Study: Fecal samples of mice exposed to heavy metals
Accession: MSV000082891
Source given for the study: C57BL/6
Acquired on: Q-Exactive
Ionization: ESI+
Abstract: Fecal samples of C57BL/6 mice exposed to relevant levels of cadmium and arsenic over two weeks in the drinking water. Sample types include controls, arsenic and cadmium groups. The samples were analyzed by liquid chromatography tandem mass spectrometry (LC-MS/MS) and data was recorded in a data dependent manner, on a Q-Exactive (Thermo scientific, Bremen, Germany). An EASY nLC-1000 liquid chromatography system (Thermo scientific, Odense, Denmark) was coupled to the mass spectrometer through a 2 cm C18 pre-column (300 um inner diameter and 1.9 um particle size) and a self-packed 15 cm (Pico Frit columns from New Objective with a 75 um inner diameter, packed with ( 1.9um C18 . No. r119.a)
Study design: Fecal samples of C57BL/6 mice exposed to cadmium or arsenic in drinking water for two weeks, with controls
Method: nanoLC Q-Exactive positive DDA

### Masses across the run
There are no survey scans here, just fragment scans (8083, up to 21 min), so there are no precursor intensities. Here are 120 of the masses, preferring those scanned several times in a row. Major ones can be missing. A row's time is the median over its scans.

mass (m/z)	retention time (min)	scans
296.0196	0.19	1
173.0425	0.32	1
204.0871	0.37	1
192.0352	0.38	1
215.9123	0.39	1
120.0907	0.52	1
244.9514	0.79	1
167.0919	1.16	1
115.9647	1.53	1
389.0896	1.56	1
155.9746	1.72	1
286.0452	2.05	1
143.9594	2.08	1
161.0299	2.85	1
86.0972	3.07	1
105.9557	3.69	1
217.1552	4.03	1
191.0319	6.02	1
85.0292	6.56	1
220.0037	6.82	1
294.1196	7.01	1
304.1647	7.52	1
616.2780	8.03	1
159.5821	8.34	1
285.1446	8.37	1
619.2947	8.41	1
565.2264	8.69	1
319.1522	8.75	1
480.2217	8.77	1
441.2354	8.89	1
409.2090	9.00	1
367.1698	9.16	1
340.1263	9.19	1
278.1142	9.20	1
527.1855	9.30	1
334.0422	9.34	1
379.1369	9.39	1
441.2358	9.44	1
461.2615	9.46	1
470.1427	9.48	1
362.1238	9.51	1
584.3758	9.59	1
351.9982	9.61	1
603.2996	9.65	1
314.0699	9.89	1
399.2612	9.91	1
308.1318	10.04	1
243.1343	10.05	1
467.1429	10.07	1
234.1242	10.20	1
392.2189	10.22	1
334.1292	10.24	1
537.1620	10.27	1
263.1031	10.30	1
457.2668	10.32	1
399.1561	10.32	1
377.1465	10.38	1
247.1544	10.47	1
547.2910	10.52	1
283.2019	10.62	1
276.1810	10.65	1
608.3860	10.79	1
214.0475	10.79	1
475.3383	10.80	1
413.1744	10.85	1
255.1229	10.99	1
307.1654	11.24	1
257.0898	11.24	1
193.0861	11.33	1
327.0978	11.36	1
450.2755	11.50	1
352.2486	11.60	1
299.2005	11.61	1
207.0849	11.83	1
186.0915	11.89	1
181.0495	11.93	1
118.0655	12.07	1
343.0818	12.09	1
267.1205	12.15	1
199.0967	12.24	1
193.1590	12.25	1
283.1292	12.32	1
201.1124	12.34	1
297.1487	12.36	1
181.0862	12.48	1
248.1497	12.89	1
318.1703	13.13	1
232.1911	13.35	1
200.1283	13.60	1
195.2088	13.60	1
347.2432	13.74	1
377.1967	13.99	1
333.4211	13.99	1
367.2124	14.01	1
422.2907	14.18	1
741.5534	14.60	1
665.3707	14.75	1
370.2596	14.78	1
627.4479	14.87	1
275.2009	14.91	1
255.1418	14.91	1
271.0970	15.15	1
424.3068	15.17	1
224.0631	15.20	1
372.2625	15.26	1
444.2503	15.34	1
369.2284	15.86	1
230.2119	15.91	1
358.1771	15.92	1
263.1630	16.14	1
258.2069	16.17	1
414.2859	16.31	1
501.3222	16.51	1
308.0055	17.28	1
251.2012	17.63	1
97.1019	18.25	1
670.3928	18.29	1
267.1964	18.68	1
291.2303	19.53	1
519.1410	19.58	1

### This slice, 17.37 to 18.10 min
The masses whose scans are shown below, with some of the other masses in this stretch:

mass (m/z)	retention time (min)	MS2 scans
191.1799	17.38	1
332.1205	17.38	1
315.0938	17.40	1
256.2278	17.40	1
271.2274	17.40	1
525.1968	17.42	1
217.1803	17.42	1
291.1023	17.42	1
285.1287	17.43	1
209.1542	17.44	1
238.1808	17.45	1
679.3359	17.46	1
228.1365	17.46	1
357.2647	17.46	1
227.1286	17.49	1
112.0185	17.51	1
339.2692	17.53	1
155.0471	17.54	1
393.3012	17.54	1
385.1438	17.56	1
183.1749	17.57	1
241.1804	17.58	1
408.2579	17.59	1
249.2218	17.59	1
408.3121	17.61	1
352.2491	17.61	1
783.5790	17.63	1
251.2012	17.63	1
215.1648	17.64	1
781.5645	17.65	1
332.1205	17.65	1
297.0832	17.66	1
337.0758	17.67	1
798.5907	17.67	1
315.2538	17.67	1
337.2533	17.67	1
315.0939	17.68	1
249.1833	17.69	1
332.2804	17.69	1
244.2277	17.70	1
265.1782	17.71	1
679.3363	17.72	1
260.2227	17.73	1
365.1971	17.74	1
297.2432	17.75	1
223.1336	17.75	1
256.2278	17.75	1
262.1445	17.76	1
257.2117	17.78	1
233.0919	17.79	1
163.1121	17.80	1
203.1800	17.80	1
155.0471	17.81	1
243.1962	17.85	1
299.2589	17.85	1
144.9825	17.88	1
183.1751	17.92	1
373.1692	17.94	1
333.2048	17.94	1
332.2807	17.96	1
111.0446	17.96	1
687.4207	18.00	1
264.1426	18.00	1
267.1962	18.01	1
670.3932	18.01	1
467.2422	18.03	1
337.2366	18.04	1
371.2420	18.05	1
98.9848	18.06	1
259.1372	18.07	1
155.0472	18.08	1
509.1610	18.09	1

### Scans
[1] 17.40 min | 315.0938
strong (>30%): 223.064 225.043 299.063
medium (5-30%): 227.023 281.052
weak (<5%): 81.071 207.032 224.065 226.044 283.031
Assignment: Likely siloxane background ion. Estimated probability 0.95.

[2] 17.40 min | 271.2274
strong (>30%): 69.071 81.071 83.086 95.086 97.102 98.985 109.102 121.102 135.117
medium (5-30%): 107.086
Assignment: Tentative composition C16H31O3+. Estimated probability 0.77.
Peaks: 135.117 C10H15+; 121.102 C9H13+; 109.102 C8H13+; 107.086 C8H11+; 97.102 C7H13+; 95.086 C7H11+; 83.086 C6H11+; 81.071 C6H9+; 69.071 C5H9+

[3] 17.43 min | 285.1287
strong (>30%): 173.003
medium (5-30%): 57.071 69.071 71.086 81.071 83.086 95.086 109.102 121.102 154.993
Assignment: Low-mass fragments fit 121.102 C9H13+, 109.102 C8H13+, 95.086 C7H11+, 83.086 C6H11+, 81.071 C6H9+, 71.086 C5H11+, 69.071 C5H9+, 57.071 C4H9+. Formula: undetermined. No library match.

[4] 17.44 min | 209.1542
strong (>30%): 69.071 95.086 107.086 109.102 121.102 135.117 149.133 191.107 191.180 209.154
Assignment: Composition C13H21O2+; not identified further. Estimated probability 1.00.
Peaks: 209.154 precursor; 149.133 C11H17+ (loss of C2H4O2); 135.117 C10H15+ (loss of C3H6O2); 121.102 C9H13+ (loss of C4H8O2); 109.102 C8H13+; 107.086 C8H11+; 95.086 C7H11+; 69.071 C5H9+

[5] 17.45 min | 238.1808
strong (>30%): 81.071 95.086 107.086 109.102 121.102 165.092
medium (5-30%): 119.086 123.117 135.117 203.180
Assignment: Ion C14H24NO2+, likely [M+NH4]+ of C14H20O2; structure open. Estimated probability 0.82.
Peaks: 165.092 C10H13O2+ (loss of C4H11N); 135.117 C10H15+; 123.117 C9H15+; 121.102 C9H13+; 119.086 C9H11+; 109.102 C8H13+; 107.086 C8H11+; 95.086 C7H11+; 81.071 C6H9+

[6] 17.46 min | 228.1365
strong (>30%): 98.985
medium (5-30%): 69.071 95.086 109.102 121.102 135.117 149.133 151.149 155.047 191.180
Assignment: Tentative composition C8H23NO4P+. This ion alone may not settle the call. Estimated probability 0.88.
Peaks: 155.047 C4H12O4P+ (loss of C4H11N); 109.102 C8H13+; 98.985 H4O4P+; 95.086 C7H11+; 69.071 C5H9+

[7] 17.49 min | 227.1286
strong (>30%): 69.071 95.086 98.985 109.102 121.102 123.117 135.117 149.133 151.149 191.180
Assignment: Ion C12H19O4+, likely [M+H]+ of C12H18O4; structure open. Estimated probability 0.90.
Peaks: 149.133 C11H17+ (loss of CH2O4); 135.117 C10H15+ (loss of C2H4O4); 123.117 C9H15+; 121.102 C9H13+; 109.102 C8H13+; 95.086 C7H11+; 69.071 C5H9+

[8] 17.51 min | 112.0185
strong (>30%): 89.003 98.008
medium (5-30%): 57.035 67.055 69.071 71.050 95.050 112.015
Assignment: Formula: undetermined. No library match.

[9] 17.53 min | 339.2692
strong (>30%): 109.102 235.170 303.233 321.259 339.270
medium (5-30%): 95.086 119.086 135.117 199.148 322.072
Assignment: Tentative composition C24H35O+. A better scan would help confirm this. Estimated probability 0.82.
Peaks: 339.270 precursor; 321.259 C24H33+ (loss of H2O); 199.148 C15H19+; 135.117 C10H15+; 119.086 C9H11+; 109.102 C8H13+; 95.086 C7H11+

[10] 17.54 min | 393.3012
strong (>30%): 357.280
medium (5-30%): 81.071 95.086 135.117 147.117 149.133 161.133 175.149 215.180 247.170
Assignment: [M+H]+ of C24H40O4; probably Deoxycholic acid, CC(CCC(=O)O)C1CCC2C3CCC4CC(O)CCC4(C)C3CC(O)C12C or a near isomer. Estimated probability 0.70. Likely class: Steroids and steroid derivatives.
Peaks: 357.280 C24H37O2+ (loss of 2 H2O); 247.170 C16H23O2+; 215.180 C16H23+; 175.149 C13H19+; 161.133 C12H17+; 149.133 C11H17+; 147.117 C11H15+; 135.117 C10H15+; 95.086 C7H11+; 81.071 C6H9+
Candidates for C24H40O4 [M+H]+, with the chance of each: Deoxycholic acid, CC(CCC(=O)O)C1CCC2C3CCC4CC(O)CCC4(C)C3CC(O)C12C: 0.38; Hyodeoxycholic acid, CC(CCC(=O)O)C1CCC2C3CC(O)C4CC(O)CCC4(C)C3CCC12C: 0.11; ChenoDeoxyCholic acid, CC(CCC(=O)O)C1CCC2C3C(O)CC4CC(O)CCC4(C)C3CCC12C: 0.11; CC(CCC(=O)O)C1CCC2C3CCC4CC(O)CCC4(C)C3C(O)CC12C: 0.04; something else: 0.36

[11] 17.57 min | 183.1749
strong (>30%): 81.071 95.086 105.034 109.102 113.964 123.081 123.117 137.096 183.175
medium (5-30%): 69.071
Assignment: Ion C12H23O+, likely [M+H]+ of C12H22O; structure open.

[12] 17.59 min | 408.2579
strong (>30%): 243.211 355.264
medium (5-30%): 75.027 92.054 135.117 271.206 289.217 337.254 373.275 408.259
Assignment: Tentative composition C23H38NO3S+. Estimated probability 0.57.
Peaks: 408.259 precursor; 289.217 C19H29O2+; 271.206 C19H27O+; 243.211 C18H27+; 135.117 C10H15+; 92.054 C3H10NS+; 75.027 C3H7S+
Candidates for C23H37NO3S [M+H]+, with the chance of each: CSCCNC(=O)C1CC23CCC4C(C)(C(=O)O)CCCC4(C)C2CCC1C3 (in silico): 0.11; something else: 0.89

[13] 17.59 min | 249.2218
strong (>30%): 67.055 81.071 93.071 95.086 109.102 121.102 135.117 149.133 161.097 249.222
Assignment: Composition C17H29O+; not identified further. Estimated probability 1.00.
Peaks: 249.222 precursor; 149.133 C11H17+; 135.117 C10H15+; 121.102 C9H13+; 109.102 C8H13+; 95.086 C7H11+; 93.071 C7H9+; 81.071 C6H9+; 67.055 C5H7+

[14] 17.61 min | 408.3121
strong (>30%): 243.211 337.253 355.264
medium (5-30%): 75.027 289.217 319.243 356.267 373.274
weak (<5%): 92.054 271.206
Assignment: [M+NH4]+ of C24H38O4; a weak lead is 7alpha-hydroxy-3-oxo-5beta-cholan-24-oate, CC(CCC(=O)O)C1CCC2C3C(O)CC4CC(=O)CCC4(C)C3CCC12C or something close to it. Estimated probability 0.65. Likely class: Steroids and steroid derivatives.
Peaks: 373.274 C24H37O3+ (loss of H2O + NH3); 355.264 C24H35O2+ (loss of 2 H2O + NH3); 337.253 C24H33O+; 319.243 C24H31+; 289.217 C19H29O2+; 243.211 C18H27+

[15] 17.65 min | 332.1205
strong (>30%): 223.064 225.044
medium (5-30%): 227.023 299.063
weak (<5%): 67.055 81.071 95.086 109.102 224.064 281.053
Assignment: Likely siloxane background ion. Estimated probability 0.95.

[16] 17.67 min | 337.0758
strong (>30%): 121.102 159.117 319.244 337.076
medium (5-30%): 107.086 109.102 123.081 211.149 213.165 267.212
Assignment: Low-mass fragments fit 123.081 C8H11O+, 121.102 C9H13+, 109.102 C8H13+, 107.086 C8H11+. Formula: undetermined. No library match.

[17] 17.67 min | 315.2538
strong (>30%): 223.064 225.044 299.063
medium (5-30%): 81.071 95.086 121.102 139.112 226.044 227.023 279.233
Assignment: Composition C18H35O4+; not identified further. Much of the strong signal is not assigned to this ion.

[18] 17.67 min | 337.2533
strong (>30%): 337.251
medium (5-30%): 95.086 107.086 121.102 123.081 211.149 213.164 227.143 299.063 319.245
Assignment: Low-mass fragments fit 123.081 C8H11O+, 121.102 C9H13+, 107.086 C8H11+, 95.086 C7H11+. Formula: undetermined. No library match.

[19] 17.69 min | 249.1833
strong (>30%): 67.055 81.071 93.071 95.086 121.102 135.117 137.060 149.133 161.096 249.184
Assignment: Composition C14H26NaO2+; not identified further. This ion alone may not settle the call. Estimated probability 0.97.
Peaks: 249.184 precursor; 149.133 C11H17+; 135.117 C10H15+; 121.102 C9H13+; 95.086 C7H11+; 93.071 C7H9+; 81.071 C6H9+; 67.055 C5H7+

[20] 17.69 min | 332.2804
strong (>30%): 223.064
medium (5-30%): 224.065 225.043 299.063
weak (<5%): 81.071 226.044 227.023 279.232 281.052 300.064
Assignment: Likely siloxane background ion. Estimated probability 0.95.

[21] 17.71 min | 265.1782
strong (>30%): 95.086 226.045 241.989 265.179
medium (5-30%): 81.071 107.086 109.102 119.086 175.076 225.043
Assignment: Tentative composition C14H26NaO3+. This ion alone may not settle the call. Estimated probability 0.82.
Peaks: 265.179 precursor; 119.086 C9H11+; 109.102 C8H13+; 107.086 C8H11+; 95.086 C7H11+; 81.071 C6H9+

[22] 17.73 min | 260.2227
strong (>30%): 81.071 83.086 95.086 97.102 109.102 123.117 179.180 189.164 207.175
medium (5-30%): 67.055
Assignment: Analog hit: Nephrosteranic acid | CCCCCCCCCCCC1OC(=O)C(C)C1C(=O)O | [M+NH4]+ | delta -56.0262 | -C3H4O. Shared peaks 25, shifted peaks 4. So [M+NH4]+ of C14H26O3. The scaffold is a hypothesis.
Peaks: 207.175 C14H23O+ (loss of 2 H2O + NH3); 189.164 C14H21+; 179.180 C13H23+; 123.117 C9H15+; 109.102 C8H13+; 97.102 C7H13+; 95.086 C7H11+; 83.086 C6H11+; 81.071 C6H9+; 67.055 C5H7+

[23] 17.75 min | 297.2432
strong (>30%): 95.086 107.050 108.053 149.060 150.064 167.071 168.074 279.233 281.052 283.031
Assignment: Ion C18H33O3+, likely [M+H]+ of C18H32O3; structure open.

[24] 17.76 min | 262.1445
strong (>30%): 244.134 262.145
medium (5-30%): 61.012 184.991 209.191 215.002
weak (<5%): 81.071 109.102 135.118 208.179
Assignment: Tentative composition C15H20NO3+. This ion alone may not settle the call. Estimated probability 0.70.
Peaks: 262.145 precursor; 244.134 C15H18NO2+ (loss of H2O)

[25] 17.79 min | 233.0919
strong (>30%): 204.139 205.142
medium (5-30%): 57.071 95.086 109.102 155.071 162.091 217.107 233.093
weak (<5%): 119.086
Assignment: Composition C8H19NaO4P+; not identified further. This ion alone may not settle the call. Much of the strong signal is not assigned to this ion.

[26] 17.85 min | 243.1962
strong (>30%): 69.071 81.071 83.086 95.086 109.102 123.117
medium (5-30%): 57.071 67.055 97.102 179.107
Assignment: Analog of Nephrosteranic acid (CCCCCCCCCCCC1OC(=O)C(C)C1C(=O)O); mass difference -56.0262, -C3H4O. 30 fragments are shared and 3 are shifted. So [M+H]+ of C14H26O3. The scaffold is a hypothesis.
Peaks: 123.117 C9H15+; 109.102 C8H13+; 97.102 C7H13+; 95.086 C7H11+; 83.086 C6H11+; 81.071 C6H9+; 69.071 C5H9+; 67.055 C5H7+; 57.071 C4H9+

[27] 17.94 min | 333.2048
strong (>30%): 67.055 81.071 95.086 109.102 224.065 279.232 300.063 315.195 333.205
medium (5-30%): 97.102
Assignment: Tentative composition C18H30NaO4+. Estimated probability 0.59.
Peaks: 333.205 precursor; 315.195 C18H28NaO3+ (loss of H2O); 109.102 C8H13+; 97.102 C7H13+; 95.086 C7H11+; 81.071 C6H9+; 67.055 C5H7+

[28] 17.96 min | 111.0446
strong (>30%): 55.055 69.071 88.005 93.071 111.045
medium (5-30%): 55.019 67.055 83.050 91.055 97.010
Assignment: Ion C6H7O2+, likely [M+H]+ of C6H6O2; structure open.

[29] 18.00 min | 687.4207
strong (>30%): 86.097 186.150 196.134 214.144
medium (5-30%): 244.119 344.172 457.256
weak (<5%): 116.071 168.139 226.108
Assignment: Ion C33H59N4O11+, likely [M+NH4]+ of C33H55N3O11; structure open. Estimated probability 0.94. Likely class: Peptidomimetics.
Peaks: 457.256 C22H37N2O8+; 344.172 C16H26NO7+; 244.119 C11H18NO5+; 214.144 C11H20NO3+; 196.134 C11H18NO2+; 186.150 C10H20NO2+; 168.139 C10H18NO+; 86.097 C5H12N+
Candidates for C33H55N3O11 [M+NH4]+, with the chance of each: CC(C)C1OC(=O)C(C(C)C)N(C)C(=O)C(C(C)C)OC(=O)C(C(C)C(=O)O)N(C)C(=O)C(C(C)C)OC(=O)C(C(C)C)N(C)C1=O (in silico): 0.20; CC(C)C1OC(=O)C(C(C)C)N(C)C(=O)C(C(C)C)OC(=O)C(C(C)C)N(C)C(=O)C(C(C)C(=O)O)OC(=O)C(C(C)C)N(C)C1=O (in silico): 0.03; something else: 0.77

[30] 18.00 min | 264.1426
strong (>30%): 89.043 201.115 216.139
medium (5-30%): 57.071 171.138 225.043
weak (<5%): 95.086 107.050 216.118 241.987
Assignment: Tentative composition C15H22NOS+. Estimated probability 0.68.
Peaks: 216.139 C14H18NO+ (loss of CH4S); 201.115 C13H15NO+•; 89.043 C4H9S+; 57.071 C4H9+

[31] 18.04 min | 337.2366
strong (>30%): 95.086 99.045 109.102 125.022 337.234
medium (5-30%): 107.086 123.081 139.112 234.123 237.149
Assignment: Low-mass fragments fit 123.081 C8H11O+, 109.102 C8H13+, 107.086 C8H11+, 99.045 C5H7O2+, 95.086 C7H11+. Formula: undetermined. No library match.

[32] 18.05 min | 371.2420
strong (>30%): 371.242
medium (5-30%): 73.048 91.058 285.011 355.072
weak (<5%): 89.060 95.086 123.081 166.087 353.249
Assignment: Likely siloxane background ion. Estimated probability 0.95.

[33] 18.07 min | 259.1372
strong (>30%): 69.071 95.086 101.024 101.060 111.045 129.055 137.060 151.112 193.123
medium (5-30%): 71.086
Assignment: Candidate ion formulas, none certain: C13H23O3S+ 0.73. Assuming C13H23O3S+: assigned ions: 193.123 C12H17O2+, 151.112 C10H15O+, 137.060 C8H9O2+, 129.055 C6H9O3+, 111.045 C6H7O2+, 101.060 C5H9O2+, 101.024 C4H5O3+, 95.086 C7H11+, 71.086 C5H11+, 69.071 C5H9+. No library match.

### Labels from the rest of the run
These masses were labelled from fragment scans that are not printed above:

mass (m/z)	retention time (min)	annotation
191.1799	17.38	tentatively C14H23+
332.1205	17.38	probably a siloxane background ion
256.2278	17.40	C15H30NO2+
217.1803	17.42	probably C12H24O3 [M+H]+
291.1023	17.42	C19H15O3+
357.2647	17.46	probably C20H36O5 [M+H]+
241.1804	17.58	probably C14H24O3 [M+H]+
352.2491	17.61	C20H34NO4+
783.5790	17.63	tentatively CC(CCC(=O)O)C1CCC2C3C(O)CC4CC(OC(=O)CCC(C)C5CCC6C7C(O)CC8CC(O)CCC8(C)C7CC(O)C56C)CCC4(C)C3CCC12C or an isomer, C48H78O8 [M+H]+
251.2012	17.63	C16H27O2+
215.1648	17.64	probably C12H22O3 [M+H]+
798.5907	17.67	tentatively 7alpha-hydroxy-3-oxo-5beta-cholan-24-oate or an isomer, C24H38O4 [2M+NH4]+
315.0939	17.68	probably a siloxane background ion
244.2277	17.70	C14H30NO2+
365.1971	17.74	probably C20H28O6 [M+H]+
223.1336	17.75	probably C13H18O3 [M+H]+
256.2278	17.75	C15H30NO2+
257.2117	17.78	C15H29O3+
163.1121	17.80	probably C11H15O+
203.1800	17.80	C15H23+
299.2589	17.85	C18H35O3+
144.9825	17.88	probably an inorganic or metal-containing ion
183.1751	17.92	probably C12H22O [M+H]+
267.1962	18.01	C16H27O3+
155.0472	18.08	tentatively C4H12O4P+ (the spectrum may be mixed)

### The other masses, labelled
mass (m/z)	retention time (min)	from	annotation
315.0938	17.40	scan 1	probably a siloxane background ion
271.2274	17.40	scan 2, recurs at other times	tentatively C16H31O3+ (perhaps background, or a peak's tail)
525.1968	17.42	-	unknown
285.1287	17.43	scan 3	unknown
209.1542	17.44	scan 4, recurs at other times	C13H21O2+ (perhaps background, or a peak's tail)
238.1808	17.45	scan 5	probably C14H20O2 [M+NH4]+
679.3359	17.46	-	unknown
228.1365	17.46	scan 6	tentatively C8H23NO4P+
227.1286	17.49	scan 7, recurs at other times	probably C12H18O4 [M+H]+ (perhaps background, or a peak's tail)
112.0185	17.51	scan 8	unknown
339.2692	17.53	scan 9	tentatively C24H35O+
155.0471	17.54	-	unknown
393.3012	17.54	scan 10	likely Deoxycholic acid or an isomer, C24H40O4 [M+H]+
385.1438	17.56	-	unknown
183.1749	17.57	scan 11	probably C12H22O [M+H]+
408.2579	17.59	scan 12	tentatively C23H38NO3S+
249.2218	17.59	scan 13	C17H29O+
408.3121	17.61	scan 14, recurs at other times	tentatively 7alpha-hydroxy-3-oxo-5beta-cholan-24-oate or an isomer, C24H38O4 [M+NH4]+ (perhaps background, or a peak's tail)
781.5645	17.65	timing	probably [2M+H]+ of the molecule that gives 798.5907 (tentatively 7alpha-hydroxy-3-oxo-5beta-cholan-24-oate or an isomer)
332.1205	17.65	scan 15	probably a siloxane background ion
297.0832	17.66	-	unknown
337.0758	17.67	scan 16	unknown
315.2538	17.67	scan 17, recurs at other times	probably C18H35O4+ (the spectrum may be mixed) (perhaps background, or a peak's tail)
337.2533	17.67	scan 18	unknown
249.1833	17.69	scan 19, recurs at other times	probably C14H26NaO2+ (perhaps background, or a peak's tail)
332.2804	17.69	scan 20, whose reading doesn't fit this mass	unknown
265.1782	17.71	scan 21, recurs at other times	tentatively C14H26NaO3+ (perhaps background, or a peak's tail)
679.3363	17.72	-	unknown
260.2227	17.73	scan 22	probably C14H26O3 [M+NH4]+
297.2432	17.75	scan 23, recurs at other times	probably C18H32O3 [M+H]+ (perhaps background, or a peak's tail)
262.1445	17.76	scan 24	tentatively C15H20NO3+
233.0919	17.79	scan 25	probably C8H19NaO4P+ (the spectrum may be mixed)
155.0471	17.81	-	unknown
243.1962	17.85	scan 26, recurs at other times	probably C14H26O3 [M+H]+ (perhaps background, or a peak's tail)
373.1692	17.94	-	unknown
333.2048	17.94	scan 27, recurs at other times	tentatively C18H30NaO4+ (perhaps background, or a peak's tail)
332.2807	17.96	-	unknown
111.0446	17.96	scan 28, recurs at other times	probably C6H6O2 [M+H]+ (perhaps background, or a peak's tail)
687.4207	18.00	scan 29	probably C33H55N3O11 [M+NH4]+
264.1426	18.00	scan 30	tentatively C15H22NOS+
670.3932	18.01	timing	probably [M+H]+ of the molecule that gives 687.4207 (C33H55N3O11)
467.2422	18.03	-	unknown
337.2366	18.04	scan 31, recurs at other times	unknown (perhaps background, or a peak's tail)
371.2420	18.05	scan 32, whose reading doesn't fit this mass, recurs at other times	unknown (perhaps background, or a peak's tail)
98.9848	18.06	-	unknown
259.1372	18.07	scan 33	unknown
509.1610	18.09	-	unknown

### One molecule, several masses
- At 17.67 min, 2 masses probably come from one molecule, tentatively 7alpha-hydroxy-3-oxo-5beta-cholan-24-oate or an isomer (C24H38O4): 798.5907 [2M+NH4]+ and 781.5645 [2M+H]+.
- At 18.00 min, 2 masses probably come from one molecule, C33H55N3O11: 687.4207 [M+NH4]+ and 670.3932 [M+H]+.